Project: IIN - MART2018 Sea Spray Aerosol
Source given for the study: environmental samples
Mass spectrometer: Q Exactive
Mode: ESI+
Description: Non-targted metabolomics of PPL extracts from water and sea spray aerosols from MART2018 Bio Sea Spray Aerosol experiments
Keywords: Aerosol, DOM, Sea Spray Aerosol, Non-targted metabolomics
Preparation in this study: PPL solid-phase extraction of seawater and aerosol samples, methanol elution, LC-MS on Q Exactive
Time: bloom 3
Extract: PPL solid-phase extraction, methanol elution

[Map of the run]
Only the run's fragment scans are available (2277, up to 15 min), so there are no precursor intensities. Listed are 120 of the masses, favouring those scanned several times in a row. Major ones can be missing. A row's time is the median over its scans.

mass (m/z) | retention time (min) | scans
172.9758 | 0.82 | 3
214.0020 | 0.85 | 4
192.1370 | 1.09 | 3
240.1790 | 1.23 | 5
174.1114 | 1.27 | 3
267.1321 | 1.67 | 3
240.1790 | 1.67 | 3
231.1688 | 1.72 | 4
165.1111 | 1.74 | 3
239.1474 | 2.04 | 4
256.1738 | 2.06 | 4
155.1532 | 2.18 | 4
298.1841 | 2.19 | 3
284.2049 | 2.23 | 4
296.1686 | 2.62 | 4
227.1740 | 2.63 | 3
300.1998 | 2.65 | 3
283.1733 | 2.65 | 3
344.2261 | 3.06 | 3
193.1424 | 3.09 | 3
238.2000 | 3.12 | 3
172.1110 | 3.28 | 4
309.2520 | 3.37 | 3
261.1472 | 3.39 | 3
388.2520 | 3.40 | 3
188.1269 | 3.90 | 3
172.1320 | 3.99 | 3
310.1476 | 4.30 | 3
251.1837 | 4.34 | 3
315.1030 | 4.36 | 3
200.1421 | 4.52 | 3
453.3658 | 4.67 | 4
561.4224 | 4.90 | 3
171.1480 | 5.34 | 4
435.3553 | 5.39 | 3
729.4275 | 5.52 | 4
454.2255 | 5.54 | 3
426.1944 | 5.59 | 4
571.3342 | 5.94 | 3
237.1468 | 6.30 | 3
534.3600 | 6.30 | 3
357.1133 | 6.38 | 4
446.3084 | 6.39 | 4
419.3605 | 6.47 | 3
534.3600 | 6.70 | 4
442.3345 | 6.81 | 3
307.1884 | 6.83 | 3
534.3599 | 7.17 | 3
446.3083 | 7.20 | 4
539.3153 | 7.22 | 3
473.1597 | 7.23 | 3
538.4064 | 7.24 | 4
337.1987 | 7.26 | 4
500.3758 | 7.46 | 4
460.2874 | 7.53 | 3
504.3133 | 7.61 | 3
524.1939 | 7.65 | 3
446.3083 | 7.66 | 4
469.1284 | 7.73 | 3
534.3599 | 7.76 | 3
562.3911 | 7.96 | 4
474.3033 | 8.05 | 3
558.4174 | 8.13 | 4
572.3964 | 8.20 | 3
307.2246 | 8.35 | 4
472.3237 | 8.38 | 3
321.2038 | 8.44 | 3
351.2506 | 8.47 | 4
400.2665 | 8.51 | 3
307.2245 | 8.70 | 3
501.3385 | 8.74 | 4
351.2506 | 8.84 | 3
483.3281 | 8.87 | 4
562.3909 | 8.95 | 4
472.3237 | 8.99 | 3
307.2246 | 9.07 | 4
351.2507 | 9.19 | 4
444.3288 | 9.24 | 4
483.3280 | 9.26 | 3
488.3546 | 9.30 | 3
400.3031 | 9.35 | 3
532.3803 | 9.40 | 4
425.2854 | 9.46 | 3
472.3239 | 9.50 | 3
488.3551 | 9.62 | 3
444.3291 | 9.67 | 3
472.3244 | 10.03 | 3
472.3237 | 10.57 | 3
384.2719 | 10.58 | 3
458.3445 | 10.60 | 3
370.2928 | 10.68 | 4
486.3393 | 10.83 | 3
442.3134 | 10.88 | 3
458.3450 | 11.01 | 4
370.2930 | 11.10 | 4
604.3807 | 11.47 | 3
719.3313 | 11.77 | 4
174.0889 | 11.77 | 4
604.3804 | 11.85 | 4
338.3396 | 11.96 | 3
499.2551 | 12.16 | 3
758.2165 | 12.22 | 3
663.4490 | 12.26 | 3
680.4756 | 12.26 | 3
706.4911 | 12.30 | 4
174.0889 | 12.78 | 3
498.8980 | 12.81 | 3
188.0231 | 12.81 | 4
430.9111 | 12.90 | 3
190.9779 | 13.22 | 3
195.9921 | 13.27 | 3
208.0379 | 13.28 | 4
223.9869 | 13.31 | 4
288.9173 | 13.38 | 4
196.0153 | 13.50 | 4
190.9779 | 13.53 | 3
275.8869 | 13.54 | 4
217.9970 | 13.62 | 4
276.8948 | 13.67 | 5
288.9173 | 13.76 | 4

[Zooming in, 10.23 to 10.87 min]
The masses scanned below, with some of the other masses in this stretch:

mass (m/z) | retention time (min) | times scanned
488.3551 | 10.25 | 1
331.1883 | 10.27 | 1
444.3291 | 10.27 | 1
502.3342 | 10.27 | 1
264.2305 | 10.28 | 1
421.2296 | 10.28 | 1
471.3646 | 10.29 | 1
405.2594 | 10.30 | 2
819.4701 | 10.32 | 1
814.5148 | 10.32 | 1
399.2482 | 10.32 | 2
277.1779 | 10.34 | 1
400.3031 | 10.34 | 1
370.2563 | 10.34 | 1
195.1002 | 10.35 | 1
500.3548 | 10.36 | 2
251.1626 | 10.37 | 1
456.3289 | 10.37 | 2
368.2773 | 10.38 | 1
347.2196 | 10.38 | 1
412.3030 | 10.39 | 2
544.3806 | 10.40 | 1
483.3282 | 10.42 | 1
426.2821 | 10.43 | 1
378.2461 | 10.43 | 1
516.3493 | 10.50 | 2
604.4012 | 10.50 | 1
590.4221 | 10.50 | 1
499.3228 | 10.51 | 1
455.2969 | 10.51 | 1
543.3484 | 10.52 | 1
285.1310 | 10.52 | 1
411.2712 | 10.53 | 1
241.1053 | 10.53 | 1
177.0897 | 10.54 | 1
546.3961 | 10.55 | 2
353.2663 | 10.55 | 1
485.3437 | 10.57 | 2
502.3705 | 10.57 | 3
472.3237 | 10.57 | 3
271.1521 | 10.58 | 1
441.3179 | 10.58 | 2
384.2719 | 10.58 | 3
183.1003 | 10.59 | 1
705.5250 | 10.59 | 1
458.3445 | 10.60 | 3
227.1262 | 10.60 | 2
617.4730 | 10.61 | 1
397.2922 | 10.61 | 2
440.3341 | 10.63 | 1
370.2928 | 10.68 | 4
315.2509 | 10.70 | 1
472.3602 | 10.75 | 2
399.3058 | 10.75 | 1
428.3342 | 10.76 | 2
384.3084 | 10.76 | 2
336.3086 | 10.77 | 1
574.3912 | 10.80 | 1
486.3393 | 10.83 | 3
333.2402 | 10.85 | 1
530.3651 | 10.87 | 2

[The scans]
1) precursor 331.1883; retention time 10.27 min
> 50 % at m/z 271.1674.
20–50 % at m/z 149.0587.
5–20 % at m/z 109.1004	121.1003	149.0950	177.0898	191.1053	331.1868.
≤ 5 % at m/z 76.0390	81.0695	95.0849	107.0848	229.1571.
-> Composition C20H27O4+; not identified further. (p = 1.00).
Peak assignments: 81.0695: C6H9+ | 95.0849: C7H11+ | 107.0848: C8H11+ | 109.1004: C8H13+ | 121.1003: C9H13+ | 149.0587: C9H9O2+ | 149.0950: C10H13O+ | 177.0898: C11H13O2+ | 191.1053: C12H15O2+ | 229.1571: C16H21O+ | 271.1674: C18H23O2+ (C2H4O2 lost) | 331.1868: C20H27O4+ (precursor)

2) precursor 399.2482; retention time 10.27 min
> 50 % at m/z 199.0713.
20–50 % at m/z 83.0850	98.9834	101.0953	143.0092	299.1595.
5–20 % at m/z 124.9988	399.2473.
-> Putatively Tri(butoxyethyl)phosphate (C18H39O7P, [M+H]+): CCCCOCCOP(=O)(OCCOCCCC)OCCOCCCC. Belongs to Organic acids and derivatives > Organic phosphoric acids and derivatives.
Peak assignments: 83.0850: C6H11+ | 98.9834: H4O4P+ | 101.0953: C6H13O+ (*CCOCCCC) | 124.9988: C2H6O4P+ | 143.0092: C2H8O5P+ | 199.0713: C6H16O5P+ | 299.1595: C12H28O6P+ (*OP(=O)(OCCOCCCC)OCCOCCCC) | 399.2473: C18H40O7P+ (precursor)

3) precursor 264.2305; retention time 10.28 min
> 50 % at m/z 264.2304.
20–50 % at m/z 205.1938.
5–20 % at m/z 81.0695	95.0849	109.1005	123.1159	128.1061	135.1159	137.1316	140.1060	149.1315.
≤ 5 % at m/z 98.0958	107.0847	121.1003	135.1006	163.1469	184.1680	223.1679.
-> Ion C17H30NO+, likely [M+H]+ of C17H29NO; structure open. (p = 0.92). Likely class: Prenol lipids.
Peak assignments: 81.0695: C6H9+ | 95.0849: C7H11+ | 98.0958: C6H12N+ | 107.0847: C8H11+ | 109.1005: C8H13+ | 121.1003: C9H13+ | 123.1159: C9H15+ | 128.1061: C7H14NO+ | 135.1159: C10H15+ | 137.1316: C10H17+ | 140.1060: C8H14NO+ | 149.1315: C11H17+ | 163.1469: C12H19+ | 184.1680: C11H22NO+ (C6H8 lost) | 205.1938: C15H25+ (C2H5NO lost) | 264.2304: C17H30NO+ (precursor)
Possible structures for C17H29NO [M+H]+ (probability): N-[(2E,6E)-3,7,11-trimethyldodeca-2,6,10-trienyl]acetamide, CC(=O)NCC=C(C)CCC=C(C)CCC=C(C)C (41%) | not listed (59%)

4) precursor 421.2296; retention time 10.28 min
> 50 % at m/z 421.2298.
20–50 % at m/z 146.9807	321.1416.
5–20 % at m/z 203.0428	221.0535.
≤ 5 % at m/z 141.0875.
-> Elutes with scan 2, and the two masses fit one molecule, C18H39O7P, as [M+H]+ there and [M+Na]+ here. The ion is then C18H39NaO7P+.
Peak assignments: 141.0875: C6H14NaO2+ | 146.9807: C2H5NaO4P+ | 203.0428: C6H13NaO4P+ | 221.0535: C6H15NaO5P+ | 321.1416: C12H27NaO6P+ | 421.2298: C18H39NaO7P+ (precursor)

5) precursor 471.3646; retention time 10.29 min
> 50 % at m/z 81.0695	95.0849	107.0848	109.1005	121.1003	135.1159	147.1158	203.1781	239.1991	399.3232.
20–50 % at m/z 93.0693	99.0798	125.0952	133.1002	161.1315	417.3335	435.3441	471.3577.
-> Ion C27H51O6+, likely [M+H]+ of C27H50O6; structure open. (p = 0.86).
Peak assignments: 81.0695: C6H9+ | 93.0693: C7H9+ | 95.0849: C7H11+ | 99.0798: C6H11O+ | 107.0848: C8H11+ | 109.1005: C8H13+ | 121.1003: C9H13+ | 125.0952: C8H13O+ | 133.1002: C10H13+ | 135.1159: C10H15+ | 147.1158: C11H15+ | 161.1315: C12H17+ | 203.1781: C15H23+ | 239.1991: C15H27O2+ | 399.3232: C27H43O2+ | 417.3335: C27H45O3+ (3 H2O lost) | 435.3441: C27H47O4+ (2 H2O lost)

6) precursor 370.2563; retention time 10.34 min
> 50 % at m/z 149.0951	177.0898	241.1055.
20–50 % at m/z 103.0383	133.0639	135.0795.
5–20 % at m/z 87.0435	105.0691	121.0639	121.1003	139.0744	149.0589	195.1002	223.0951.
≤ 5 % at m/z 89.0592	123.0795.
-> Ion C20H36NO5+, likely [M+NH4]+ of C20H32O5; structure open. (p = 0.85).
Peak assignments: 87.0435: C4H7O2+ | 103.0383: C4H7O3+ | 105.0691: C8H9+ | 121.0639: C8H9O+ | 121.1003: C9H13+ | 123.0795: C8H11O+ | 133.0639: C9H9O+ | 135.0795: C9H11O+ | 139.0744: C8H11O2+ | 149.0589: C9H9O2+ | 149.0951: C10H13O+ | 177.0898: C11H13O2+ | 195.1002: C11H15O3+ | 241.1055: C12H17O5+
Possible structures for C20H32O5 [M+NH4]+ (probability): CC(C)(C)CC(C)(C)c1ccc(OCCOCCOCC(=O)O)cc1 (in silico) (13%) | CCCCCC(C)(C)c1ccc(OCCOCCOCC(=O)O)cc1 (10%) | 2-[2-[2-(4-octylphenoxy)ethoxy]ethoxy]acetic acid, CCCCCCCCc1ccc(OCCOCCOCC(=O)O)cc1 (3%) | not listed (74%)

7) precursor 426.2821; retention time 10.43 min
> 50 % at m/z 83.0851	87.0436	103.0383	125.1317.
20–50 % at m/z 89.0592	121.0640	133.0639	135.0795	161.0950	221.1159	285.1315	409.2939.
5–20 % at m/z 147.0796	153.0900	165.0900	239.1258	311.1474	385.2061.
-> Ion C23H40NO6+, likely [M+NH4]+ of C23H36O6; structure open. (p = 0.84).
Peak assignments: 83.0851: C6H11+ | 87.0436: C4H7O2+ | 103.0383: C4H7O3+ | 121.0640: C8H9O+ | 125.1317: C9H17+ | 133.0639: C9H9O+ | 135.0795: C9H11O+ | 147.0796: C10H11O+ | 153.0900: C9H13O2+ | 161.0950: C11H13O+ | 165.0900: C10H13O2+ | 221.1159: C13H17O3+ | 239.1258: C13H19O4+ | 285.1315: C14H21O6+ | 311.1474: C16H23O6+

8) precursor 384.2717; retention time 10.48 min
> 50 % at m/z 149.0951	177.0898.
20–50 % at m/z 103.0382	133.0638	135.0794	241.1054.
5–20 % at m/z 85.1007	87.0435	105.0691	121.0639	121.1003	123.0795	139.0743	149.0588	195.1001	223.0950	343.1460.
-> Ion C21H38NO5+, likely [M+NH4]+ of C21H34O5; structure open. (p = 0.90).
Peak assignments: 85.1007: C6H13+ | 87.0435: C4H7O2+ | 103.0382: C4H7O3+ | 105.0691: C8H9+ | 121.0639: C8H9O+ | 121.1003: C9H13+ | 123.0795: C8H11O+ | 133.0638: C9H9O+ | 135.0794: C9H11O+ | 139.0743: C8H11O2+ | 149.0588: C9H9O2+ | 149.0951: C10H13O+ | 177.0898: C11H13O2+ | 195.1001: C11H15O3+ | 241.1054: C12H17O5+

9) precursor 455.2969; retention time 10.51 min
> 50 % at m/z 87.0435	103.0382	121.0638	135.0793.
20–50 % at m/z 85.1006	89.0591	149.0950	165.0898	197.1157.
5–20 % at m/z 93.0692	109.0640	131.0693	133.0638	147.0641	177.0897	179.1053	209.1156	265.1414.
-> Ion C25H43O7+, likely [M+H]+ of C25H42O7; structure open. (p = 0.95).
Peak assignments: 85.1006: C6H13+ | 87.0435: C4H7O2+ | 93.0692: C7H9+ | 103.0382: C4H7O3+ | 109.0640: C7H9O+ | 121.0638: C8H9O+ | 131.0693: C6H11O3+ | 133.0638: C9H9O+ | 135.0793: C9H11O+ | 147.0641: C6H11O4+ | 149.0950: C10H13O+ | 165.0898: C10H13O2+ | 177.0897: C11H13O2+ | 179.1053: C11H15O2+ | 197.1157: C11H17O3+ | 209.1156: C12H17O3+ | 265.1414: C15H21O4+
Possible structures for C25H42O7 [M+H]+ (probability): CCCCCCCCCc1ccc(OCCOCCOCCOCCOCC(=O)O)cc1 (43%) | CCC(C)CCC(CC)c1ccc(OCCOCCOCCOCCOCC(=O)O)cc1 (7%) | not listed (50%)

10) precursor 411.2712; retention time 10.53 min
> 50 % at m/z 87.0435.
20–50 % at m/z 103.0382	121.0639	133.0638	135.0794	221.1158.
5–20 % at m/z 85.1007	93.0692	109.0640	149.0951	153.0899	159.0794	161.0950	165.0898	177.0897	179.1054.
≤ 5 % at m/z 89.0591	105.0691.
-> Composition C23H39O6+; not identified further. (p = 0.94).
Peak assignments: 85.1007: C6H13+ | 87.0435: C4H7O2+ | 93.0692: C7H9+ | 103.0382: C4H7O3+ | 105.0691: C8H9+ | 109.0640: C7H9O+ | 121.0639: C8H9O+ | 133.0638: C9H9O+ | 135.0794: C9H11O+ | 149.0951: C10H13O+ | 153.0899: C9H13O2+ | 159.0794: C11H11O+ | 161.0950: C11H13O+ | 165.0898: C10H13O2+ | 177.0897: C11H13O2+ | 179.1054: C11H15O2+ | 221.1158: C13H17O3+

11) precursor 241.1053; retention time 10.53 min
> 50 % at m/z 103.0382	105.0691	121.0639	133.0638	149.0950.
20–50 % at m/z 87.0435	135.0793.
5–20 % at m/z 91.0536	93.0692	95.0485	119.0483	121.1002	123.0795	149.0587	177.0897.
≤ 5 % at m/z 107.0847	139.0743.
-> Composition C12H17O5+; not identified further. (p = 0.99).
Peak assignments: 87.0435: C4H7O2+ | 91.0536: C7H7+ | 93.0692: C7H9+ | 95.0485: C6H7O+ | 103.0382: C4H7O3+ | 105.0691: C8H9+ | 107.0847: C8H11+ | 119.0483: C8H7O+ | 121.0639: C8H9O+ | 121.1002: C9H13+ | 123.0795: C8H11O+ | 133.0638: C9H9O+ | 135.0793: C9H11O+ | 139.0743: C8H11O2+ | 149.0587: C9H9O2+ (C3H8O3 lost) | 149.0950: C10H13O+ (C2H4O4 lost) | 177.0897: C11H13O2+ (CH2O2 + H2O lost)

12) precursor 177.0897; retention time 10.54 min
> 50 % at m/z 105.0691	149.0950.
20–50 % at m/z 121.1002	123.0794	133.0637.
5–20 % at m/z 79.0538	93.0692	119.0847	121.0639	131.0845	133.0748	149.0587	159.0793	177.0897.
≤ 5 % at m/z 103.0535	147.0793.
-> Composition C11H13O2+; not identified further. (p = 1.00).
Peak assignments: 79.0538: C6H7+ (C5H6O2 lost) | 93.0692: C7H9+ (C4H4O2 lost) | 103.0535: C8H7+ (C3H6O2 lost) | 105.0691: C8H9+ (C3H4O2 lost) | 119.0847: C9H11+ (C2H2O2 lost) | 121.0639: C8H9O+ (C3H4O lost) | 121.1002: C9H13+ (C2O2 lost) | 123.0794: C8H11O+ (C3H2O lost) | 131.0845: C10H11+ (CH2O2 lost) | 133.0637: C9H9O+ (C2H4O lost) | 147.0793: C10H11O+ (CH2O lost) | 149.0587: C9H9O2+ (C2H4 lost) | 149.0950: C10H13O+ (CO lost) | 159.0793: C11H11O+ (H2O lost) | 177.0897: C11H13O2+ (precursor)

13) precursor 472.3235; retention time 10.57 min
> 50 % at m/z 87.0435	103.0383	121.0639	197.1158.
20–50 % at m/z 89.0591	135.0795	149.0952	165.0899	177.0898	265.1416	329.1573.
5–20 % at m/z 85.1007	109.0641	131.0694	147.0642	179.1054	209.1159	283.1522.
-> Appears at about the same time as scan 9, and the two masses fit one molecule, C25H42O7, as [M+H]+ there and [M+NH4]+ here. [M+NH4]+ of C25H42O7; a weak lead is CCCCCCCCCc1ccc(OCCOCCOCCOCCOCC(=O)O)cc1 or something close to it. (p = 0.52).
Peak assignments: 85.1007: C6H13+ | 87.0435: C4H7O2+ | 103.0383: C4H7O3+ | 109.0641: C7H9O+ | 121.0639: C8H9O+ | 131.0694: C6H11O3+ | 135.0795: C9H11O+ | 147.0642: C6H11O4+ | 149.0952: C10H13O+ | 165.0899: C10H13O2+ | 177.0898: C11H13O2+ | 179.1054: C11H15O2+ | 197.1158: C11H17O3+ | 209.1159: C12H17O3+ | 283.1522: C15H23O5+ | 329.1573: C16H25O7+
Possible structures for C25H42O7 [M+NH4]+ (probability): CCCCCCCCCc1ccc(OCCOCCOCCOCCOCC(=O)O)cc1 (21%) | CCC(C)CCC(CC)c1ccc(OCCOCCOCCOCCOCC(=O)O)cc1 (9%) | CCCCCCC(C)(C)c1ccc(OCCOCCOCCOCCOCC(=O)O)cc1 (in silico) (5%) | not listed (65%)

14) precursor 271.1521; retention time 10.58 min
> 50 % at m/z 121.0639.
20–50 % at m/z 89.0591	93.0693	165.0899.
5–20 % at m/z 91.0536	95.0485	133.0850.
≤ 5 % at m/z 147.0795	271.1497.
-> Composition C14H23O5+; not identified further. (p = 1.00). Likely class: Phenol ethers.
Peak assignments: 89.0591: C4H9O2+ | 91.0536: C7H7+ | 93.0693: C7H9+ | 95.0485: C6H7O+ | 121.0639: C8H9O+ | 133.0850: C6H13O3+ | 147.0795: C10H11O+ | 165.0899: C10H13O2+ | 271.1497: C14H23O5+ (precursor)

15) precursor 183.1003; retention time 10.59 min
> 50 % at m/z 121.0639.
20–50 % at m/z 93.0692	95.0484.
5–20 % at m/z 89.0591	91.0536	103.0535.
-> Composition C10H15O3+; not identified further. Possibly formed in the source. (p = 1.00).
Peak assignments: 89.0591: C4H9O2+ (C6H6O lost) | 91.0536: C7H7+ (C3H8O3 lost) | 93.0692: C7H9+ (C3H6O3 lost) | 95.0484: C6H7O+ (C4H8O2 lost) | 103.0535: C8H7+ | 121.0639: C8H9O+ (C2H6O2 lost)

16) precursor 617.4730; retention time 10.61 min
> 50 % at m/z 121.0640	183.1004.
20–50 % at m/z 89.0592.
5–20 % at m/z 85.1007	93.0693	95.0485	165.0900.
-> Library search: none. Candidate ion formulas, none certain: C38H65O6+ 0.90. The first would be C38H64O6 as [M+H]+. Assuming C38H65O6+: assigned product ions: 183.1004 C10H15O3+, 165.0900 C10H13O2+, 121.0640 C8H9O+, 95.0485 C6H7O+, 93.0693 C7H9+, 85.1007 C6H13+.

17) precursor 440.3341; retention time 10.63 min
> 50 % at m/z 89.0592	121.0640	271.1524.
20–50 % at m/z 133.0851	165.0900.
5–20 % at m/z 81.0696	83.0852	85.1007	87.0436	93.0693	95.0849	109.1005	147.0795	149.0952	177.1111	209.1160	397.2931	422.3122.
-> Best ion formula, uncertain: C25H46NO5+. (p = 0.79).
Peak assignments: 81.0696: C6H9+ | 83.0852: C6H11+ | 85.1007: C6H13+ | 87.0436: C4H7O2+ | 93.0693: C7H9+ | 95.0849: C7H11+ | 109.1005: C8H13+ | 121.0640: C8H9O+ | 147.0795: C10H11O+ | 149.0952: C10H13O+ | 165.0900: C10H13O2+ | 209.1160: C12H17O3+ | 271.1524: C14H23O5+ | 397.2931: C23H41O5+ (C2H5N lost)

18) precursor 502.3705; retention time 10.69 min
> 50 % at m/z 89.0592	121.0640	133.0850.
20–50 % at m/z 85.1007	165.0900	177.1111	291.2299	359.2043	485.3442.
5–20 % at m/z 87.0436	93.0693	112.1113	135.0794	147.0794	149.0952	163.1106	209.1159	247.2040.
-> Composition C27H52NO7+; not identified further. (p = 1.00). Likely class: Benzene and substituted derivatives.
Peak assignments: 85.1007: C6H13+ | 87.0436: C4H7O2+ | 93.0693: C7H9+ | 121.0640: C8H9O+ | 135.0794: C9H11O+ | 147.0794: C10H11O+ | 149.0952: C10H13O+ | 163.1106: C11H15O+ | 165.0900: C10H13O2+ | 209.1159: C12H17O3+ | 247.2040: C17H27O+ | 359.2043: C18H31O7+ | 485.3442: C27H49O7+ (NH3 lost)

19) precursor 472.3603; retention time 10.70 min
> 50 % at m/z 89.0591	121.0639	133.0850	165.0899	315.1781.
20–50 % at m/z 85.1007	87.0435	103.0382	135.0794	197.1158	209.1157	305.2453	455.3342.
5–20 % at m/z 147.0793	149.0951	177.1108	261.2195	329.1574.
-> Composition C26H50NO6+; not identified further. (p = 1.00). Likely class: Benzene and substituted derivatives.
Peak assignments: 85.1007: C6H13+ | 87.0435: C4H7O2+ | 103.0382: C4H7O3+ | 121.0639: C8H9O+ | 135.0794: C9H11O+ | 147.0793: C10H11O+ | 149.0951: C10H13O+ | 165.0899: C10H13O2+ | 197.1158: C11H17O3+ | 209.1157: C12H17O3+ | 315.1781: C16H27O6+ | 455.3342: C26H47O6+ (NH3 lost)

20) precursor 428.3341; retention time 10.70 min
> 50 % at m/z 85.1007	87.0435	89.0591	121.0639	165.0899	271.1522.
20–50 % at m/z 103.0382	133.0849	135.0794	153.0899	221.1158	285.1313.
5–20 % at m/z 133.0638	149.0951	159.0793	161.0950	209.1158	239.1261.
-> Composition C24H46NO5+; not identified further. (p = 1.00).
Peak assignments: 85.1007: C6H13+ | 87.0435: C4H7O2+ | 103.0382: C4H7O3+ | 121.0639: C8H9O+ | 133.0638: C9H9O+ | 135.0794: C9H11O+ | 149.0951: C10H13O+ | 153.0899: C9H13O2+ | 159.0793: C11H11O+ | 161.0950: C11H13O+ | 165.0899: C10H13O2+ | 209.1158: C12H17O3+ | 221.1158: C13H17O3+ | 271.1522: C14H23O5+

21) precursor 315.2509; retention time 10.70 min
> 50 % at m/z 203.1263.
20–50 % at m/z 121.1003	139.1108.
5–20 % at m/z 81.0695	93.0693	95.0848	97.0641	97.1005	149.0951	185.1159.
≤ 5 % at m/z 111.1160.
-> [M+H]+, C18H34O4, CCCCOC(=O)CCCCCCCCC(=O)OCCCC, Dibutyl sebacate [level 2]. (Lipids and lipid-like molecules > Fatty Acyls).
Peak assignments: 81.0695: C6H9+ | 93.0693: C7H9+ | 95.0848: C7H11+ | 97.0641: C6H9O+ | 97.1005: C7H13+ | 111.1160: C8H15+ | 121.1003: C9H13+ | 139.1108: C9H15O+ | 149.0951: C10H13O+ | 185.1159: C10H17O3+ | 203.1263: C10H19O4+

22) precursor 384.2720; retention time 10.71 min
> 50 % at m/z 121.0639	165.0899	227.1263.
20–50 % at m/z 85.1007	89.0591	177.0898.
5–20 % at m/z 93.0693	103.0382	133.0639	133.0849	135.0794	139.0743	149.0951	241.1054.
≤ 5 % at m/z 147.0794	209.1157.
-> Composition C21H38NO5+; not identified further. (p = 0.99).
Peak assignments: 85.1007: C6H13+ | 93.0693: C7H9+ | 103.0382: C4H7O3+ | 121.0639: C8H9O+ | 133.0639: C9H9O+ | 135.0794: C9H11O+ | 139.0743: C8H11O2+ | 147.0794: C10H11O+ | 149.0951: C10H13O+ | 165.0899: C10H13O2+ | 177.0898: C11H13O2+ | 209.1157: C12H17O3+ | 227.1263: C12H19O4+ | 241.1054: C12H17O5+

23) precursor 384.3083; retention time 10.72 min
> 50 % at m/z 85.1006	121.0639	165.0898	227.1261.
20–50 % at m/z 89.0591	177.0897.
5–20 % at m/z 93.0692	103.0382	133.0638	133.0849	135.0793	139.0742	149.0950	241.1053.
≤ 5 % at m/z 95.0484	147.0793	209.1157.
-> Ion C22H42NO4+, likely [M+NH4]+ of C22H38O4; structure open. (p = 0.93).
Peak assignments: 85.1006: C6H13+ | 93.0692: C7H9+ | 95.0484: C6H7O+ | 103.0382: C4H7O3+ | 121.0639: C8H9O+ | 133.0638: C9H9O+ | 135.0793: C9H11O+ | 139.0742: C8H11O2+ | 147.0793: C10H11O+ | 149.0950: C10H13O+ | 165.0898: C10H13O2+ | 177.0897: C11H13O2+ | 209.1157: C12H17O3+ | 227.1261: C12H19O4+
Possible structures for C22H38O4 [M+NH4]+ (probability): 2-[2-(2-decoxyethoxy)ethoxy]ethoxybenzene, CCCCCCCCCCOCCOCCOCCOc1ccccc1 (11%) | not listed (89%)

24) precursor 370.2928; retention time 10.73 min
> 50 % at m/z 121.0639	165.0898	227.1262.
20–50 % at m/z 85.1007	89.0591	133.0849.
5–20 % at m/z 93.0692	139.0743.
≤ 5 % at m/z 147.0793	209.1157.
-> Ion C21H40NO4+, likely [M+NH4]+ of C21H36O4; structure open. (p = 0.99). Likely class: Phenol ethers.
Peak assignments: 85.1007: C6H13+ | 93.0692: C7H9+ | 121.0639: C8H9O+ | 139.0743: C8H11O2+ | 147.0793: C10H11O+ | 165.0898: C10H13O2+ | 227.1262: C12H19O4+
Possible structures for C21H36O4 [M+NH4]+ (probability): CCCCCCC(C)(C)c1ccc(OCCOCCOCCO)cc1 (29%) | not listed (71%)

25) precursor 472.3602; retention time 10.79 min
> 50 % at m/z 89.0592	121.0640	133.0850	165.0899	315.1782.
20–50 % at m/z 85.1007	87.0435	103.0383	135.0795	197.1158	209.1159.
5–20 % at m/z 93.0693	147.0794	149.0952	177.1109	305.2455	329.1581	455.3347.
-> Composition C26H50NO6+; not identified further. (p = 1.00). Likely class: Benzene and substituted derivatives.
Peak assignments: 85.1007: C6H13+ | 87.0435: C4H7O2+ | 93.0693: C7H9+ | 103.0383: C4H7O3+ | 121.0640: C8H9O+ | 135.0795: C9H11O+ | 147.0794: C10H11O+ | 149.0952: C10H13O+ | 165.0899: C10H13O2+ | 197.1158: C11H17O3+ | 209.1159: C12H17O3+ | 315.1782: C16H27O6+ | 455.3347: C26H47O6+ (NH3 lost)

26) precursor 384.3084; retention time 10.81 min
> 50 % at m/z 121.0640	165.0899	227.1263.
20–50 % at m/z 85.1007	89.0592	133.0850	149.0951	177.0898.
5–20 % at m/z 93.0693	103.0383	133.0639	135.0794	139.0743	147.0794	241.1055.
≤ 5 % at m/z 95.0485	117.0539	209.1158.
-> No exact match. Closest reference: MG 18:3 ([M+NH4]+ 370.2952), shifted by +14.0157 (+CH2). So [M+NH4]+ of C22H38O4. The formula is firmer than the structure.
Peak assignments: 85.1007: C6H13+ | 93.0693: C7H9+ | 95.0485: C6H7O+ | 121.0640: C8H9O+ | 135.0794: C9H11O+ | 139.0743: C8H11O2+ | 147.0794: C10H11O+ | 165.0899: C10H13O2+ | 209.1158: C12H17O3+ | 227.1263: C12H19O4+

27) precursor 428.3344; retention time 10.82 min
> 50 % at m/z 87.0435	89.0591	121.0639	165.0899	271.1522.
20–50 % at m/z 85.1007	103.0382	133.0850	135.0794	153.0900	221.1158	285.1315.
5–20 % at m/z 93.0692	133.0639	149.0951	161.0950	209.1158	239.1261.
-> Composition C24H46NO5+; not identified further. (p = 1.00).
Peak assignments: 85.1007: C6H13+ | 87.0435: C4H7O2+ | 93.0692: C7H9+ | 103.0382: C4H7O3+ | 121.0639: C8H9O+ | 133.0639: C9H9O+ | 135.0794: C9H11O+ | 149.0951: C10H13O+ | 153.0900: C9H13O2+ | 161.0950: C11H13O+ | 165.0899: C10H13O2+ | 209.1158: C12H17O3+ | 221.1158: C13H17O3+ | 271.1522: C14H23O5+

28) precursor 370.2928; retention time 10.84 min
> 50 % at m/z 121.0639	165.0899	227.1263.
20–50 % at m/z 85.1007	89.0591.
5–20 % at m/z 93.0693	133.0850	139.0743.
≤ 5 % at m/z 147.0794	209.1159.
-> Ion C21H40NO4+, likely [M+NH4]+ of C21H36O4; structure open. (p = 0.99). Likely class: Phenol ethers.
Peak assignments: 85.1007: C6H13+ | 93.0693: C7H9+ | 121.0639: C8H9O+ | 139.0743: C8H11O2+ | 147.0794: C10H11O+ | 165.0899: C10H13O2+ | 227.1263: C12H19O4+
Possible structures for C21H36O4 [M+NH4]+ (probability): CCCCCCC(C)(C)c1ccc(OCCOCCOCCO)cc1 (29%) | not listed (71%)

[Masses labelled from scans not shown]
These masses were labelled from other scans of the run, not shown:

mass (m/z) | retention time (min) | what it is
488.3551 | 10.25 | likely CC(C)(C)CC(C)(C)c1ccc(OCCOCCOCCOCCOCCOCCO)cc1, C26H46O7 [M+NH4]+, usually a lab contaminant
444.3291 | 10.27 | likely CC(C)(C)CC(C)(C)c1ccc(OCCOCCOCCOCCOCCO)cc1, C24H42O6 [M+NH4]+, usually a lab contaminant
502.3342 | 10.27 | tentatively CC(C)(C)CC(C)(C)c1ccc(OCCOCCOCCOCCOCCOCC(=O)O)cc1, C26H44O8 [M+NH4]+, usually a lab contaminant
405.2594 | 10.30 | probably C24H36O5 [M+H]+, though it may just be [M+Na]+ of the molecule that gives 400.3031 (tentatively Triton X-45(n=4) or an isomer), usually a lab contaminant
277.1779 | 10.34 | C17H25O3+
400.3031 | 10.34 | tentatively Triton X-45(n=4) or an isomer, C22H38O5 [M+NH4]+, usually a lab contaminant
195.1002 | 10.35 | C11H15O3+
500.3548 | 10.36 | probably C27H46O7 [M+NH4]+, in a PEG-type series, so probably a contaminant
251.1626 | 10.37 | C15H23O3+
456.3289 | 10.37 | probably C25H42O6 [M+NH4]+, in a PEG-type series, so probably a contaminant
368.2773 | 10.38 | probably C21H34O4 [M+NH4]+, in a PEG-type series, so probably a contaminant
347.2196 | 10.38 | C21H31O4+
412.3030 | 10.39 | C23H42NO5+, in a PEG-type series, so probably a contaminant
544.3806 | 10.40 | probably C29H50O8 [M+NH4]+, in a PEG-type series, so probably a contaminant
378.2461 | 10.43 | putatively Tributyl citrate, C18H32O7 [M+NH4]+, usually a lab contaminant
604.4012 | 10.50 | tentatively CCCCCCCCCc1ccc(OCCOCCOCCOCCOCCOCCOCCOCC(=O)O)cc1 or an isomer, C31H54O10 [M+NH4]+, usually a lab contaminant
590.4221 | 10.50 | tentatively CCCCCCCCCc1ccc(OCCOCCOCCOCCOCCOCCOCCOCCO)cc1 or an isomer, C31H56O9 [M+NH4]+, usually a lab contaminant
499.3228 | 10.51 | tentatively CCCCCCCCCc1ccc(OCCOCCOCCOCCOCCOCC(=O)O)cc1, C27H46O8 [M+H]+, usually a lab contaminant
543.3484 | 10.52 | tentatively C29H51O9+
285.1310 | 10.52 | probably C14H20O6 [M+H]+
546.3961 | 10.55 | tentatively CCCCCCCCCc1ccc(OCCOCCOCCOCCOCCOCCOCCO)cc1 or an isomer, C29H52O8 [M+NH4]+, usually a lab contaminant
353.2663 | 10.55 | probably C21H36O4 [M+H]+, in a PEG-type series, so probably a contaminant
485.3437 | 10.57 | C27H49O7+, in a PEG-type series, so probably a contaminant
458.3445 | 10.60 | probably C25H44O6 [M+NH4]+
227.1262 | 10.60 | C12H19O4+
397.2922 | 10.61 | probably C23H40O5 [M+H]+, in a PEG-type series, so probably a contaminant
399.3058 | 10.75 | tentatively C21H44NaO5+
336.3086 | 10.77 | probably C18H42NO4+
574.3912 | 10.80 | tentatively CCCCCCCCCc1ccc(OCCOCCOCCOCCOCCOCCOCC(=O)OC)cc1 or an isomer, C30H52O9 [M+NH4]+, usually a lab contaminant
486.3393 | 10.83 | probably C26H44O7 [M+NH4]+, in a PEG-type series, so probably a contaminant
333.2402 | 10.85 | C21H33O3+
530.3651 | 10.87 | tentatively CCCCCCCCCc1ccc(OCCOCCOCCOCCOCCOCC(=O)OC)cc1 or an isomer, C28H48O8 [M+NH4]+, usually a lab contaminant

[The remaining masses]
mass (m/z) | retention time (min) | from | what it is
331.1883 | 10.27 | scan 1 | C20H27O4+
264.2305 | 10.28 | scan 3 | probably C17H29NO [M+H]+
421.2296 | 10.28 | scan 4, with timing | probably [M+Na]+ of the molecule that gives 399.2482 (putatively Tri(butoxyethyl)phosphate), usually a lab contaminant
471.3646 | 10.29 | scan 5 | probably C27H50O6 [M+H]+
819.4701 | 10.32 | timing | probably [2M+Na]+ of the molecule that gives 399.2482 (putatively Tri(butoxyethyl)phosphate), usually a lab contaminant
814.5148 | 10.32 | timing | probably [2M+NH4]+ of the molecule that gives 399.2482 (putatively Tri(butoxyethyl)phosphate), usually a lab contaminant
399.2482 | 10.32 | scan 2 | putatively Tri(butoxyethyl)phosphate, C18H39O7P [M+H]+, usually a lab contaminant
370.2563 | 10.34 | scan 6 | probably C20H32O5 [M+NH4]+
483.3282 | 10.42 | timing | probably [M+H]+ of the molecule that gives 500.3548 (C27H46O7), in a PEG-type series, so probably a contaminant
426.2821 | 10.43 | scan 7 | probably C23H36O6 [M+NH4]+
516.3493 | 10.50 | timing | probably [M+NH4]+ of the molecule that gives 499.3228 (tentatively CCCCCCCCCc1ccc(OCCOCCOCCOCCOCCOCC(=O)O)cc1), usually a lab contaminant
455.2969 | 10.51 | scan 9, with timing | probably [M+H]+ of the molecule that gives 472.3237 (tentatively CCCCCCCCCc1ccc(OCCOCCOCCOCCOCC(=O)O)cc1 or an isomer), usually a lab contaminant
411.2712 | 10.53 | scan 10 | C23H39O6+
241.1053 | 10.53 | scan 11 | C12H17O5+
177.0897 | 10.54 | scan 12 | C11H13O2+
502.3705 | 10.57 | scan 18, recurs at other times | C27H52NO7+ (perhaps background, or a peak's tail)
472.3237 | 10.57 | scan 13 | tentatively CCCCCCCCCc1ccc(OCCOCCOCCOCCOCC(=O)O)cc1 or an isomer, C25H42O7 [M+NH4]+, usually a lab contaminant
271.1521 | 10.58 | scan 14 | C14H23O5+
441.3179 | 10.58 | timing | probably [M+H]+ of the molecule that gives 458.3445 (C25H44O6)
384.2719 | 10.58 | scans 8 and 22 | probably C21H34O5 [M+NH4]+
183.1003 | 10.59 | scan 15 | C10H15O3+
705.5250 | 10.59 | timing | probably [2M+H]+ of the molecule that gives 353.2663 (C21H36O4), in a PEG-type series, so probably a contaminant
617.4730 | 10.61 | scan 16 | unknown
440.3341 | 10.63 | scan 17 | tentatively C25H46NO5+
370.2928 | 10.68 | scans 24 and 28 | probably C21H36O4 [M+NH4]+
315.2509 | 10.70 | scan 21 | putatively Dibutyl sebacate, C18H34O4 [M+H]+, usually a lab contaminant
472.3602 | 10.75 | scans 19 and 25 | C26H50NO6+
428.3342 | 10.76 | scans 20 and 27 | C24H46NO5+
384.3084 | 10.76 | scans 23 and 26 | probably C22H38O4 [M+NH4]+

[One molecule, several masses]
- At 10.32 min, 4 masses probably come from one molecule, putatively Tri(butoxyethyl)phosphate (C18H39O7P), usually a lab contaminant: 399.2482 [M+H]+, 421.2296 [M+Na]+, 819.4701 [2M+Na]+ and 814.5148 [2M+NH4]+.
- At 10.36 min, 2 masses probably come from one molecule, C27H46O7, in a PEG-type series, so probably a contaminant: 500.3548 [M+NH4]+ and 483.3282 [M+H]+.
- At 10.51 min, 2 masses probably come from one molecule, tentatively CCCCCCCCCc1ccc(OCCOCCOCCOCCOCCOCC(=O)O)cc1 (C27H46O8), usually a lab contaminant: 499.3228 [M+H]+ and 516.3493 [M+NH4]+.
- At 10.55 min, 2 masses probably come from one molecule, C21H36O4, in a PEG-type series, so probably a contaminant: 353.2663 [M+H]+ and 705.5250 [2M+H]+.
- At 10.57 min, 2 masses probably come from one molecule, tentatively CCCCCCCCCc1ccc(OCCOCCOCCOCCOCC(=O)O)cc1 or an isomer (C25H42O7), usually a lab contaminant: 472.3237 [M+NH4]+ and 455.2969 [M+H]+.
- At 10.60 min, 2 masses probably come from one molecule, C25H44O6: 458.3445 [M+NH4]+ and 441.3179 [M+H]+.